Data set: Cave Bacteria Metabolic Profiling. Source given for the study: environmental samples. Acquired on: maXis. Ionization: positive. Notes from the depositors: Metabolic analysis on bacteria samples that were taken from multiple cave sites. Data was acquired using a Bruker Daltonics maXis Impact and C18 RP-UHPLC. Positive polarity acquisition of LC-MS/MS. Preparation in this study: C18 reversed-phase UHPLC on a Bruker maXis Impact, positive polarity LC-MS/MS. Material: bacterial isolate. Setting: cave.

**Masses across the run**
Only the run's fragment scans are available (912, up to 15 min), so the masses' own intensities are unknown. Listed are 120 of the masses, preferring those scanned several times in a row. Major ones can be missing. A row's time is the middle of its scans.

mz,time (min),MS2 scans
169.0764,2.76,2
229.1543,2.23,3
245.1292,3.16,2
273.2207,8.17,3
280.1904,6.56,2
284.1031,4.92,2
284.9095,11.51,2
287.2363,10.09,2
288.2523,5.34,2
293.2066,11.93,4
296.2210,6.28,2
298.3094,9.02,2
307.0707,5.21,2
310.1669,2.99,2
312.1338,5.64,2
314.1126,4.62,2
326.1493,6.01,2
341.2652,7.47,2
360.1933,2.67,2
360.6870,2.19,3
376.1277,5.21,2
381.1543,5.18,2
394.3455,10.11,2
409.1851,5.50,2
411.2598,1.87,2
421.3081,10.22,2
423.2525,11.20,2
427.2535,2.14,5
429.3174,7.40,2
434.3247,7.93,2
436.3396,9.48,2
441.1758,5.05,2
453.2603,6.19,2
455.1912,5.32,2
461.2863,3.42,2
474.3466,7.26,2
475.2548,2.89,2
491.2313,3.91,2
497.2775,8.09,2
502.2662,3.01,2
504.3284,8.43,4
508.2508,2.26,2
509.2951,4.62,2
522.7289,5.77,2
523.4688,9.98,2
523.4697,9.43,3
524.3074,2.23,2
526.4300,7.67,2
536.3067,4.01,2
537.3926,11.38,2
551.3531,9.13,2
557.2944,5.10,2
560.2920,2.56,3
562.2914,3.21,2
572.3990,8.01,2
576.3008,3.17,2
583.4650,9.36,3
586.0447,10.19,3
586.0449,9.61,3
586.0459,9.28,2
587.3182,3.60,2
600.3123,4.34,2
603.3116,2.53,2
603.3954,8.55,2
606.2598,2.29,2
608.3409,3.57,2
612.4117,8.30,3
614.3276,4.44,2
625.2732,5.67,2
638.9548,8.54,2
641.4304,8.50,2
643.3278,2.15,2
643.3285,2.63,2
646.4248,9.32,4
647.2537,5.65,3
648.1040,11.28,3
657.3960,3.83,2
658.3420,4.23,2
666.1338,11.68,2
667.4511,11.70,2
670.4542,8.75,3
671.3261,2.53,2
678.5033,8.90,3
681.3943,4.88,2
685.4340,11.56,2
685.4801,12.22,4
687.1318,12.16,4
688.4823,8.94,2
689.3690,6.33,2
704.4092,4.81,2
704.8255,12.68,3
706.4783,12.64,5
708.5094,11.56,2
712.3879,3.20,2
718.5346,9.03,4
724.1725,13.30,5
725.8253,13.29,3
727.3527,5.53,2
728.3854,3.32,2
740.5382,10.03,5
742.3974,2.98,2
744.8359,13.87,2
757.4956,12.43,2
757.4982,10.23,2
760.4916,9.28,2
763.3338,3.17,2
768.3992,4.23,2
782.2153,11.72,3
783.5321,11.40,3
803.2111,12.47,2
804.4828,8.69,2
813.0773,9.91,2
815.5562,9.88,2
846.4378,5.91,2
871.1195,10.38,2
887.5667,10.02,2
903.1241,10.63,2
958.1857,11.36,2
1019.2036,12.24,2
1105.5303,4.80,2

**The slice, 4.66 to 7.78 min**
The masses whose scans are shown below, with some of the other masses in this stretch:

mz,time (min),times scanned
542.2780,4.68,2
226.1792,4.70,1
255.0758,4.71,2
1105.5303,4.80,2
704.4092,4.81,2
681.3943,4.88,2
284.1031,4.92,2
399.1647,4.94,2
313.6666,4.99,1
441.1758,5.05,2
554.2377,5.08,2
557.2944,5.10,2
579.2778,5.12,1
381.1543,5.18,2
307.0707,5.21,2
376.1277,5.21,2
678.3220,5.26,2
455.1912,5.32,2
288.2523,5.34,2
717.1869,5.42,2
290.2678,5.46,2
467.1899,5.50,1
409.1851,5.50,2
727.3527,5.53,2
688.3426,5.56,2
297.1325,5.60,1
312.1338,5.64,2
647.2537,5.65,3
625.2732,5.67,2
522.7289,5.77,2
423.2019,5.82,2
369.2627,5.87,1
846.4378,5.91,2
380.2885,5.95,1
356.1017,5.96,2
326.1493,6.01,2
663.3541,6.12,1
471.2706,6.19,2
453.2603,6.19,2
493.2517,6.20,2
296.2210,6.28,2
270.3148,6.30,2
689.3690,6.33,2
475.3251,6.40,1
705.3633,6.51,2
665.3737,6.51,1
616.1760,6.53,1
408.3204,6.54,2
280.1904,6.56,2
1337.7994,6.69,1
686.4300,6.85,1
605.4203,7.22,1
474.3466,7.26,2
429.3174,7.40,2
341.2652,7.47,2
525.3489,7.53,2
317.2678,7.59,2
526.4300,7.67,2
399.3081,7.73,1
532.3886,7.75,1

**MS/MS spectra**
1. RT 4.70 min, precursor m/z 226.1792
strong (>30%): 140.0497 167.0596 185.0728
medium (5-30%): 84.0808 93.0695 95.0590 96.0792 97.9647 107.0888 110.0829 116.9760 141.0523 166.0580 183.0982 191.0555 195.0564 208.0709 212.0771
Low-mass fragments fit 84.0808 C5H10N+. Formula: undetermined. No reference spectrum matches.

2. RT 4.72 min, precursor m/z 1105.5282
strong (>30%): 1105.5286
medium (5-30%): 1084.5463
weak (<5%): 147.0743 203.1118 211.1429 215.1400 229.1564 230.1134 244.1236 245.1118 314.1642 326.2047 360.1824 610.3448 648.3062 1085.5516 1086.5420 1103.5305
Formula: undetermined. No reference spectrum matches.

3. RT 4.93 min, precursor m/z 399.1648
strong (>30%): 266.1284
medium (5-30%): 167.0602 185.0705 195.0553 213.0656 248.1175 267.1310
Ion C20H23N4O5+, likely [M+H]+ of C20H22N4O5; structure open.
Chance of each structure for C20H22N4O5 [M+H]+:
  CC(C)C(NC(=O)c1cc2c(cn1)[nH]c1ccccc12)C(=O)NC(CO)C(=O)O (in silico) 20%
  none of these 80%
Peak formulas, by exact mass:
  m/z 266.1284 C16H16N3O+
  m/z 248.1175 C16H14N3+
  m/z 213.0656 C12H9N2O2+
  m/z 195.0553 C12H7N2O+
  m/z 185.0705 C11H9N2O+
  m/z 167.0602 C11H7N2+

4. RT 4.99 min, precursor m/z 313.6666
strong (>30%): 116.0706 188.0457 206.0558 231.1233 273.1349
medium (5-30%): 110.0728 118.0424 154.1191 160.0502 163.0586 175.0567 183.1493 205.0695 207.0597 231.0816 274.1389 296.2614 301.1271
Formula: undetermined. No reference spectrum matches.

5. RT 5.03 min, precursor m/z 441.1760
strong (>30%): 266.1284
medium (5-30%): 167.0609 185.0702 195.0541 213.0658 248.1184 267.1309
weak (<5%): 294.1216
Ion C22H25N4O6+, likely [M+H]+ of C22H24N4O6; structure open. Likely class: Carboxylic acids and derivatives.
Chance of each structure for C22H24N4O6 [M+H]+:
  CC(C)C(NC(=O)c1cc2c(cn1)[nH]c1ccccc12)C(=O)NC(CCC(=O)O)C(=O)O (in silico) 22%
  none of these 78%
Peak formulas, by exact mass:
  m/z 266.1284 C16H16N3O+
  m/z 248.1184 C16H14N3+
  m/z 213.0658 C12H9N2O2+
  m/z 195.0541 C12H7N2O+
  m/z 185.0702 C11H9N2O+
  m/z 167.0609 C11H7N2+

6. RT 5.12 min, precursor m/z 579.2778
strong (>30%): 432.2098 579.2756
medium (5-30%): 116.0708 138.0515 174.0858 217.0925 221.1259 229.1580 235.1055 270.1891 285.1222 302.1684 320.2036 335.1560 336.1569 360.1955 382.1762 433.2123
Low-mass fragments fit 116.0708 C5H10NO2+. Formula: undetermined. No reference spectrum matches.

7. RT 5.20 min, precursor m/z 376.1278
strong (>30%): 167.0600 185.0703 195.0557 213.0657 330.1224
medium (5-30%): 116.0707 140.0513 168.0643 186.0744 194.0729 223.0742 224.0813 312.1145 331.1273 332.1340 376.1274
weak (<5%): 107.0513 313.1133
Ion C21H18N3O4+, likely [M+H]+ of C21H17N3O4; structure open.
Chance of each structure for C21H17N3O4 [M+H]+:
  O=C(NC(Cc1ccc(O)cc1)C(=O)O)c1cc2c(cn1)[nH]c1ccccc12 17%
  O=C(NC(Cc1ccc(O)cc1)C(=O)O)c1nccc2c1[nH]c1ccccc12 (in silico) 16%
  none of these 67%
Peak formulas, by exact mass:
  m/z 376.1274 C21H18N3O4+ (precursor)
  m/z 330.1224 C20H16N3O2+ (loss of CH2O2)
  m/z 312.1145 C20H14N3O+ (loss of CH2O2 + H2O)
  m/z 224.0813 C13H10N3O+
  m/z 223.0742 C15H11O2+
  m/z 213.0657 C12H9N2O2+
  m/z 195.0557 C12H7N2O+
  m/z 185.0703 C11H9N2O+
  m/z 167.0600 C11H7N2+
  m/z 140.0513 C10H6N+
  m/z 116.0707 C5H10NO2+

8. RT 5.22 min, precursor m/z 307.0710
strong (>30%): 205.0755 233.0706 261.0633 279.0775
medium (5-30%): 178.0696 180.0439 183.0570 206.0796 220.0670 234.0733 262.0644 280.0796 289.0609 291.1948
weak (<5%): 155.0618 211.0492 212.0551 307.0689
Ion C17H11N2O4+, likely [M+H]+ of C17H10N2O4; structure open. Likely class: Harmala alkaloids.
Chance of each structure for C17H10N2O4 [M+H]+:
  O=C(O)c1cc2c([nH]c3ccccc32)c(C(=O)c2ccco2)n1 (in silico) 14%
  O=Cc1ccc(-c2nc(C(=O)O)cc3c2[nH]c2ccccc23)o1 (in silico) 3%
  none of these 83%
Peak formulas, by exact mass:
  m/z 307.0689 C17H11N2O4+ (precursor)
  m/z 289.0609 C17H9N2O3+ (loss of H2O)
  m/z 279.0775 C16H11N2O3+ (loss of CO)
  m/z 261.0633 C16H9N2O2+ (loss of CH2O2)
  m/z 233.0706 C15H9N2O+ (loss of C2H2O3)
  m/z 211.0492 C12H7N2O2+ (loss of C5H4O2)
  m/z 205.0755 C14H9N2+
  m/z 183.0570 C11H7N2O+
  m/z 155.0618 C10H7N2+

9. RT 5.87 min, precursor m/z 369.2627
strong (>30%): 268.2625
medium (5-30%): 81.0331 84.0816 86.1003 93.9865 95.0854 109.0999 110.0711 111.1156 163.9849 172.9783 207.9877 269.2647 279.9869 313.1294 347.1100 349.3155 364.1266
Low-mass fragments fit 111.1156 C8H15+, 84.0816 C5H10N+. Formula: undetermined. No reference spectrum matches.

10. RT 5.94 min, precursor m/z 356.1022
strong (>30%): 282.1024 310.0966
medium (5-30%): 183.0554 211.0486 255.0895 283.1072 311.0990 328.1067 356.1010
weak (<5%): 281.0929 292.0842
Ion C21H14N3O3+, likely [M+H]+ of C21H13N3O3; structure open.
Chance of each structure for C21H13N3O3 [M+H]+:
  Pityriacitrin B, O=C(O)c1cc2c([nH]c3ccccc32)c(C(=O)c2c[nH]c3ccccc23)n1 43%
  O=C(O)c1cc2c([nH]c3ccccc32)c(=O)c(-c2c[nH]c3ccccc23)n1 10%
  none of these 47%
Peak formulas, by exact mass:
  m/z 356.1010 C21H14N3O3+ (precursor)
  m/z 328.1067 C20H14N3O2+ (loss of CO)
  m/z 310.0966 C20H12N3O+ (loss of CH2O2)
  m/z 282.1024 C19H12N3+ (loss of C2H2O3)
  m/z 211.0486 C12H7N2O2+
  m/z 183.0554 C11H7N2O+

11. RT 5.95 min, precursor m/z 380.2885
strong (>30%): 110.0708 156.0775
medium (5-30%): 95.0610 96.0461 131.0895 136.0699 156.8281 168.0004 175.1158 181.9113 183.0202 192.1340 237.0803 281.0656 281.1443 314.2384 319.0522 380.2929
Ion C21H38N3O3+, likely [M+H]+ of C21H37N3O3; structure open. Likely class: Carboxylic acids and derivatives.
Chance of each structure for C21H37N3O3 [M+H]+:
  His-C15:0, CCCCCCCCCCCCCCC(=O)NC(Cc1ncc[nH]1)C(=O)O 10%
  none of these 90%
Peak formulas, by exact mass:
  m/z 380.2929 C21H38N3O3+ (precursor)
  m/z 192.1340 C7H18N3O3+
  m/z 156.0775 C6H10N3O2+
  m/z 136.0699 C3H10N3O3+
  m/z 110.0708 C5H8N3+
  m/z 96.0461 C5H6NO+
  m/z 95.0610 C5H7N2+

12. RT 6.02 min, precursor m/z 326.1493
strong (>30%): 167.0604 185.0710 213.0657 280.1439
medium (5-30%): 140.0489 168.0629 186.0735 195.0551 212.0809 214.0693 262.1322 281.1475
Ion C18H20N3O3+, likely [M+H]+ of C18H19N3O3; structure open.
Chance of each structure for C18H19N3O3 [M+H]+:
  CCC(C)C(NC(=O)c1cc2c(cn1)[nH]c1ccccc12)C(=O)O 12%
  CCC(C)C(NC(=O)c1nccc2c1[nH]c1ccccc12)C(=O)O (in silico) 9%
  CC(C)CC(NC(=O)c1cc2c(cn1)[nH]c1ccccc12)C(=O)O 5%
  none of these 74%
Peak formulas, by exact mass:
  m/z 280.1439 C17H18N3O+ (loss of CH2O2)
  m/z 262.1322 C17H16N3+ (loss of CH2O2 + H2O)
  m/z 213.0657 C12H9N2O2+
  m/z 212.0809 C12H10N3O+
  m/z 195.0551 C12H7N2O+
  m/z 185.0710 C11H9N2O+
  m/z 167.0604 C11H7N2+
  m/z 140.0489 C10H6N+

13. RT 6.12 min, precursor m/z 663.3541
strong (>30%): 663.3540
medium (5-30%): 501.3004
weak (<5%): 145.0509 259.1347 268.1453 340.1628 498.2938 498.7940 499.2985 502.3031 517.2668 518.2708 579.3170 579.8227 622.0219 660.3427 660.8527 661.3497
Ion C30H56NaO14+, likely [M+Na]+ of C30H56O14; structure open. This ion alone may not settle the call.
Peak formulas, by exact mass:
  m/z 517.2668 C23H42NaO11+
  m/z 501.3004 C24H46NaO9+
  m/z 259.1347 C16H19O3+
  m/z 145.0509 C6H9O4+

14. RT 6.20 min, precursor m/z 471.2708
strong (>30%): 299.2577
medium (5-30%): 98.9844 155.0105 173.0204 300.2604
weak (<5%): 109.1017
Lipid LPG 15:0 (C21H43O9P, [M+H]+); chains and positions are not fixed.
Peak formulas, by exact mass:
  m/z 299.2577 C18H35O3+
  m/z 173.0204 C3H10O6P+
  m/z 155.0105 C3H8O5P+
  m/z 109.1017 C8H13+
  m/z 98.9844 H4O4P+

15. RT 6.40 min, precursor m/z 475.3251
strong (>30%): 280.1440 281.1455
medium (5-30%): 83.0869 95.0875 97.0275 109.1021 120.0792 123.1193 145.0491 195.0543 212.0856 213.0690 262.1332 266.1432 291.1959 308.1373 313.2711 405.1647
Precursor loses C6H10O5 to 313.2711. Low-mass fragments fit 109.1021 C8H13+, 95.0875 C7H11+, 83.0869 C6H11+. Formula: undetermined. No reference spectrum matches.

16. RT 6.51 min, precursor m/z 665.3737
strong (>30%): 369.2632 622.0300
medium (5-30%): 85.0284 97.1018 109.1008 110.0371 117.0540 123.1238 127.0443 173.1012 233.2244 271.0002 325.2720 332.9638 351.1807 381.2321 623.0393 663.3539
Low-mass fragments fit 117.0540 C5H9O3+, 97.1018 C7H13+. Formula: undetermined. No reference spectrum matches.

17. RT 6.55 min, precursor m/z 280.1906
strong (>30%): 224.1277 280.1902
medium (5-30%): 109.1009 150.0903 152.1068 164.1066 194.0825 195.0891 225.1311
Ion C16H26NO3+, likely [M+H]+ of C16H25NO3; structure open.
Peak formulas, by exact mass:
  m/z 280.1902 C16H26NO3+ (precursor)
  m/z 224.1277 C12H18NO3+ (loss of C4H8)
  m/z 194.0825 C10H12NO3+ (loss of C6H14)
  m/z 164.1066 C10H14NO+
  m/z 152.1068 C9H14NO+
  m/z 150.0903 C9H12NO+
  m/z 109.1009 C8H13+

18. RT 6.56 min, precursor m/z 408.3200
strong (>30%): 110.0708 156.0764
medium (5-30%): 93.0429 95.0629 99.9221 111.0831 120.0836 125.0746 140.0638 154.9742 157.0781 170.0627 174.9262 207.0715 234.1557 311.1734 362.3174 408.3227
[M+H]+ of C23H41N3O3; a weak lead is CCCCCCCCCCCCCCCCC(=O)NC(Cc1ncc[nH]1)C(=O)O or something close to it. Likely class: Carboxylic acids and derivatives.
Chance of each structure for C23H41N3O3 [M+H]+:
  CCCCCCCCCCCCCCCCC(=O)NC(Cc1ncc[nH]1)C(=O)O 22%
  2-(heptadecanoylamino)-3-(1H-imidazol-5-yl)propanoic acid, CCCCCCCCCCCCCCCCC(=O)NC(Cc1cnc[nH]1)C(=O)O (in silico) 4%
  none of these 74%
Peak formulas, by exact mass:
  m/z 408.3227 C23H42N3O3+ (precursor)
  m/z 362.3174 C22H40N3O+ (loss of CH2O2)
  m/z 156.0764 C6H10N3O2+
  m/z 110.0708 C5H8N3+

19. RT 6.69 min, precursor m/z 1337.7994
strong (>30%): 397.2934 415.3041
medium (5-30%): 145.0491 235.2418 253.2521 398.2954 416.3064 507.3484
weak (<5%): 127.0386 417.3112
Tentative composition C64H121O28+.
Peak formulas, by exact mass:
  m/z 253.2521 C17H33O+
  m/z 235.2418 C17H31+
  m/z 145.0491 C6H9O4+
  m/z 127.0386 C6H7O3+

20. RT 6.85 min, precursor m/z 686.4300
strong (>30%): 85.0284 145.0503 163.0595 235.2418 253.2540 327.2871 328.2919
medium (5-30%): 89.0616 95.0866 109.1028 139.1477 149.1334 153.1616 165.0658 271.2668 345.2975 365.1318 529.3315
Tentative composition C32H64NO14+.
Peak formulas, by exact mass:
  m/z 345.2975 C20H41O4+
  m/z 327.2871 C20H39O3+
  m/z 253.2540 C17H33O+
  m/z 235.2418 C17H31+
  m/z 163.0595 C6H11O5+
  m/z 149.1334 C11H17+
  m/z 145.0503 C6H9O4+
  m/z 139.1477 C10H19+
  m/z 109.1028 C8H13+
  m/z 95.0866 C7H11+
  m/z 89.0616 C4H9O2+
  m/z 85.0284 C4H5O2+

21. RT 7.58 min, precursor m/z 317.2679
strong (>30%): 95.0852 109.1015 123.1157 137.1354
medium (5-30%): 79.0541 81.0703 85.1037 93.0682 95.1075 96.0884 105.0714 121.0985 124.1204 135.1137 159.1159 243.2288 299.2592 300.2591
The ion is C18H37O4+.
Peak formulas, by exact mass:
  m/z 299.2592 C18H35O3+ (loss of H2O)
  m/z 159.1159 C12H15+
  m/z 123.1157 C9H15+
  m/z 109.1015 C8H13+
  m/z 105.0714 C8H9+
  m/z 95.0852 C7H11+
  m/z 93.0682 C7H9+
  m/z 81.0703 C6H9+
  m/z 79.0541 C6H7+

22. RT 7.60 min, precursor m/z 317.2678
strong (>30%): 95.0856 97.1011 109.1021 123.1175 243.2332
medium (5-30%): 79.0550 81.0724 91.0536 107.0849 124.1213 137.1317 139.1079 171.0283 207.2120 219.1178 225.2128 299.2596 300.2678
Ion C18H37O4+, likely [M+H]+ of C18H36O4; structure open.
Peak formulas, by exact mass:
  m/z 299.2596 C18H35O3+ (loss of H2O)
  m/z 243.2332 C15H31O2+ (loss of C3H6O2)
  m/z 207.2120 C15H27+
  m/z 137.1317 C10H17+
  m/z 123.1175 C9H15+
  m/z 109.1021 C8H13+
  m/z 107.0849 C8H11+
  m/z 97.1011 C7H13+
  m/z 95.0856 C7H11+
  m/z 91.0536 C7H7+
  m/z 79.0550 C6H7+

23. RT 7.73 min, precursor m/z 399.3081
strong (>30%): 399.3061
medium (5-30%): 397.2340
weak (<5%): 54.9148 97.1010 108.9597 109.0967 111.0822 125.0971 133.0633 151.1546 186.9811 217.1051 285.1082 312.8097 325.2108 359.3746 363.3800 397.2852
Low-mass fragments fit 111.0822 C7H11O+, 97.1010 C7H13+. Formula: undetermined. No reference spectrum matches.

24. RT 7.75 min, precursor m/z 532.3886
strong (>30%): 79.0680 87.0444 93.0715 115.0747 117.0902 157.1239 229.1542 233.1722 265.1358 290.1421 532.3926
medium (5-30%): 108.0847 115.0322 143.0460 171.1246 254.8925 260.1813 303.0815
Low-mass fragments fit 93.0715 C7H9+, 87.0444 C4H7O2+. Formula: undetermined. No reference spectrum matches.

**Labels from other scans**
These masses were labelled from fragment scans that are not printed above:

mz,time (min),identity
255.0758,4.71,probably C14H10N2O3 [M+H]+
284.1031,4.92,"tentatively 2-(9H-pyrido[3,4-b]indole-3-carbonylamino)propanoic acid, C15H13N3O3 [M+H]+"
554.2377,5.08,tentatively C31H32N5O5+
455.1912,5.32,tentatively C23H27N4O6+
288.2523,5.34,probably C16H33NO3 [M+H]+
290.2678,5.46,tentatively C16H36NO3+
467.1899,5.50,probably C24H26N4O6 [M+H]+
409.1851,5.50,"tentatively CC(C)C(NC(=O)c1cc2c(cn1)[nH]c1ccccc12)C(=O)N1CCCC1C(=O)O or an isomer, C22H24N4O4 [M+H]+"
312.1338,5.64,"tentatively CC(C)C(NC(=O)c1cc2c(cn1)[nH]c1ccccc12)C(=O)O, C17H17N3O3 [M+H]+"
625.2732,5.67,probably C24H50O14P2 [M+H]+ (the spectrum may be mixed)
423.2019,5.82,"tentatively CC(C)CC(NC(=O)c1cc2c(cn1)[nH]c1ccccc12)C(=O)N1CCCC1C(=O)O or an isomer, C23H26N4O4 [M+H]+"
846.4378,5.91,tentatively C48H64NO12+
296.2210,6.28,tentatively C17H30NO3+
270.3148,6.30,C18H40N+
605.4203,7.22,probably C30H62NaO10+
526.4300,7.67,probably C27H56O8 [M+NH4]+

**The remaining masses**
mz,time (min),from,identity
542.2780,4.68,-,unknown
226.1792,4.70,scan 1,unknown
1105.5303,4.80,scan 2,unknown
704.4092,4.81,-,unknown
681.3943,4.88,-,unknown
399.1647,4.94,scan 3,probably C20H22N4O5 [M+H]+
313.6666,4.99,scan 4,unknown
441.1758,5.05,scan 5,probably C22H24N4O6 [M+H]+
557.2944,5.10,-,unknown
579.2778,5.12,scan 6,unknown
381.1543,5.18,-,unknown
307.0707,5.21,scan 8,probably C17H10N2O4 [M+H]+
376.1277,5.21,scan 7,probably C21H17N3O4 [M+H]+
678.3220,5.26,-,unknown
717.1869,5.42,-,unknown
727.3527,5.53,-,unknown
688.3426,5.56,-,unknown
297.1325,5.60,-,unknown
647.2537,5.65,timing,probably [M+Na]+ of the molecule that gives 625.2732 (C24H50O14P2)
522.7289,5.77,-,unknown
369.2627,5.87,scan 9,unknown
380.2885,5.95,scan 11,probably C21H37N3O3 [M+H]+
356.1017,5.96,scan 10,probably C21H13N3O3 [M+H]+
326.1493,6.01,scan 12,probably C18H19N3O3 [M+H]+
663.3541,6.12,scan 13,probably C30H56O14 [M+Na]+
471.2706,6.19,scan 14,"LPG 15:0, C21H43O9P [M+H]+"
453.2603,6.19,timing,probably [M+H-H2O]+ of the molecule that gives 471.2706 (LPG 15:0)
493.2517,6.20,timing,probably [M+Na]+ of the molecule that gives 471.2706 (LPG 15:0)
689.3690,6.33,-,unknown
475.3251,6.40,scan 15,unknown
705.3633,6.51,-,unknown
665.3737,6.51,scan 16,unknown
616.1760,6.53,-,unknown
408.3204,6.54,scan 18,"tentatively CCCCCCCCCCCCCCCCC(=O)NC(Cc1ncc[nH]1)C(=O)O or an isomer, C23H41N3O3 [M+H]+"
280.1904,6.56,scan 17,probably C16H25NO3 [M+H]+
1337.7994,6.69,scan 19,tentatively C64H121O28+
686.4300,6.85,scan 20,tentatively C32H64NO14+
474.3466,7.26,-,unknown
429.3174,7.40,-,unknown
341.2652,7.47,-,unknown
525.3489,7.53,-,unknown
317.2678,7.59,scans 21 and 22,probably C18H36O4 [M+H]+
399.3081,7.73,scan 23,unknown
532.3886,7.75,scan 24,unknown

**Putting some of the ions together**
- At 5.67 min, 2 masses probably come from one molecule, C24H50O14P2: 625.2732 [M+H]+ and 647.2537 [M+Na]+.
- At 6.19 min, 3 masses probably come from one molecule, LPG 15:0 (C21H43O9P): 471.2706 [M+H]+, 493.2517 [M+Na]+ and 453.2603 [M+H-H2O]+.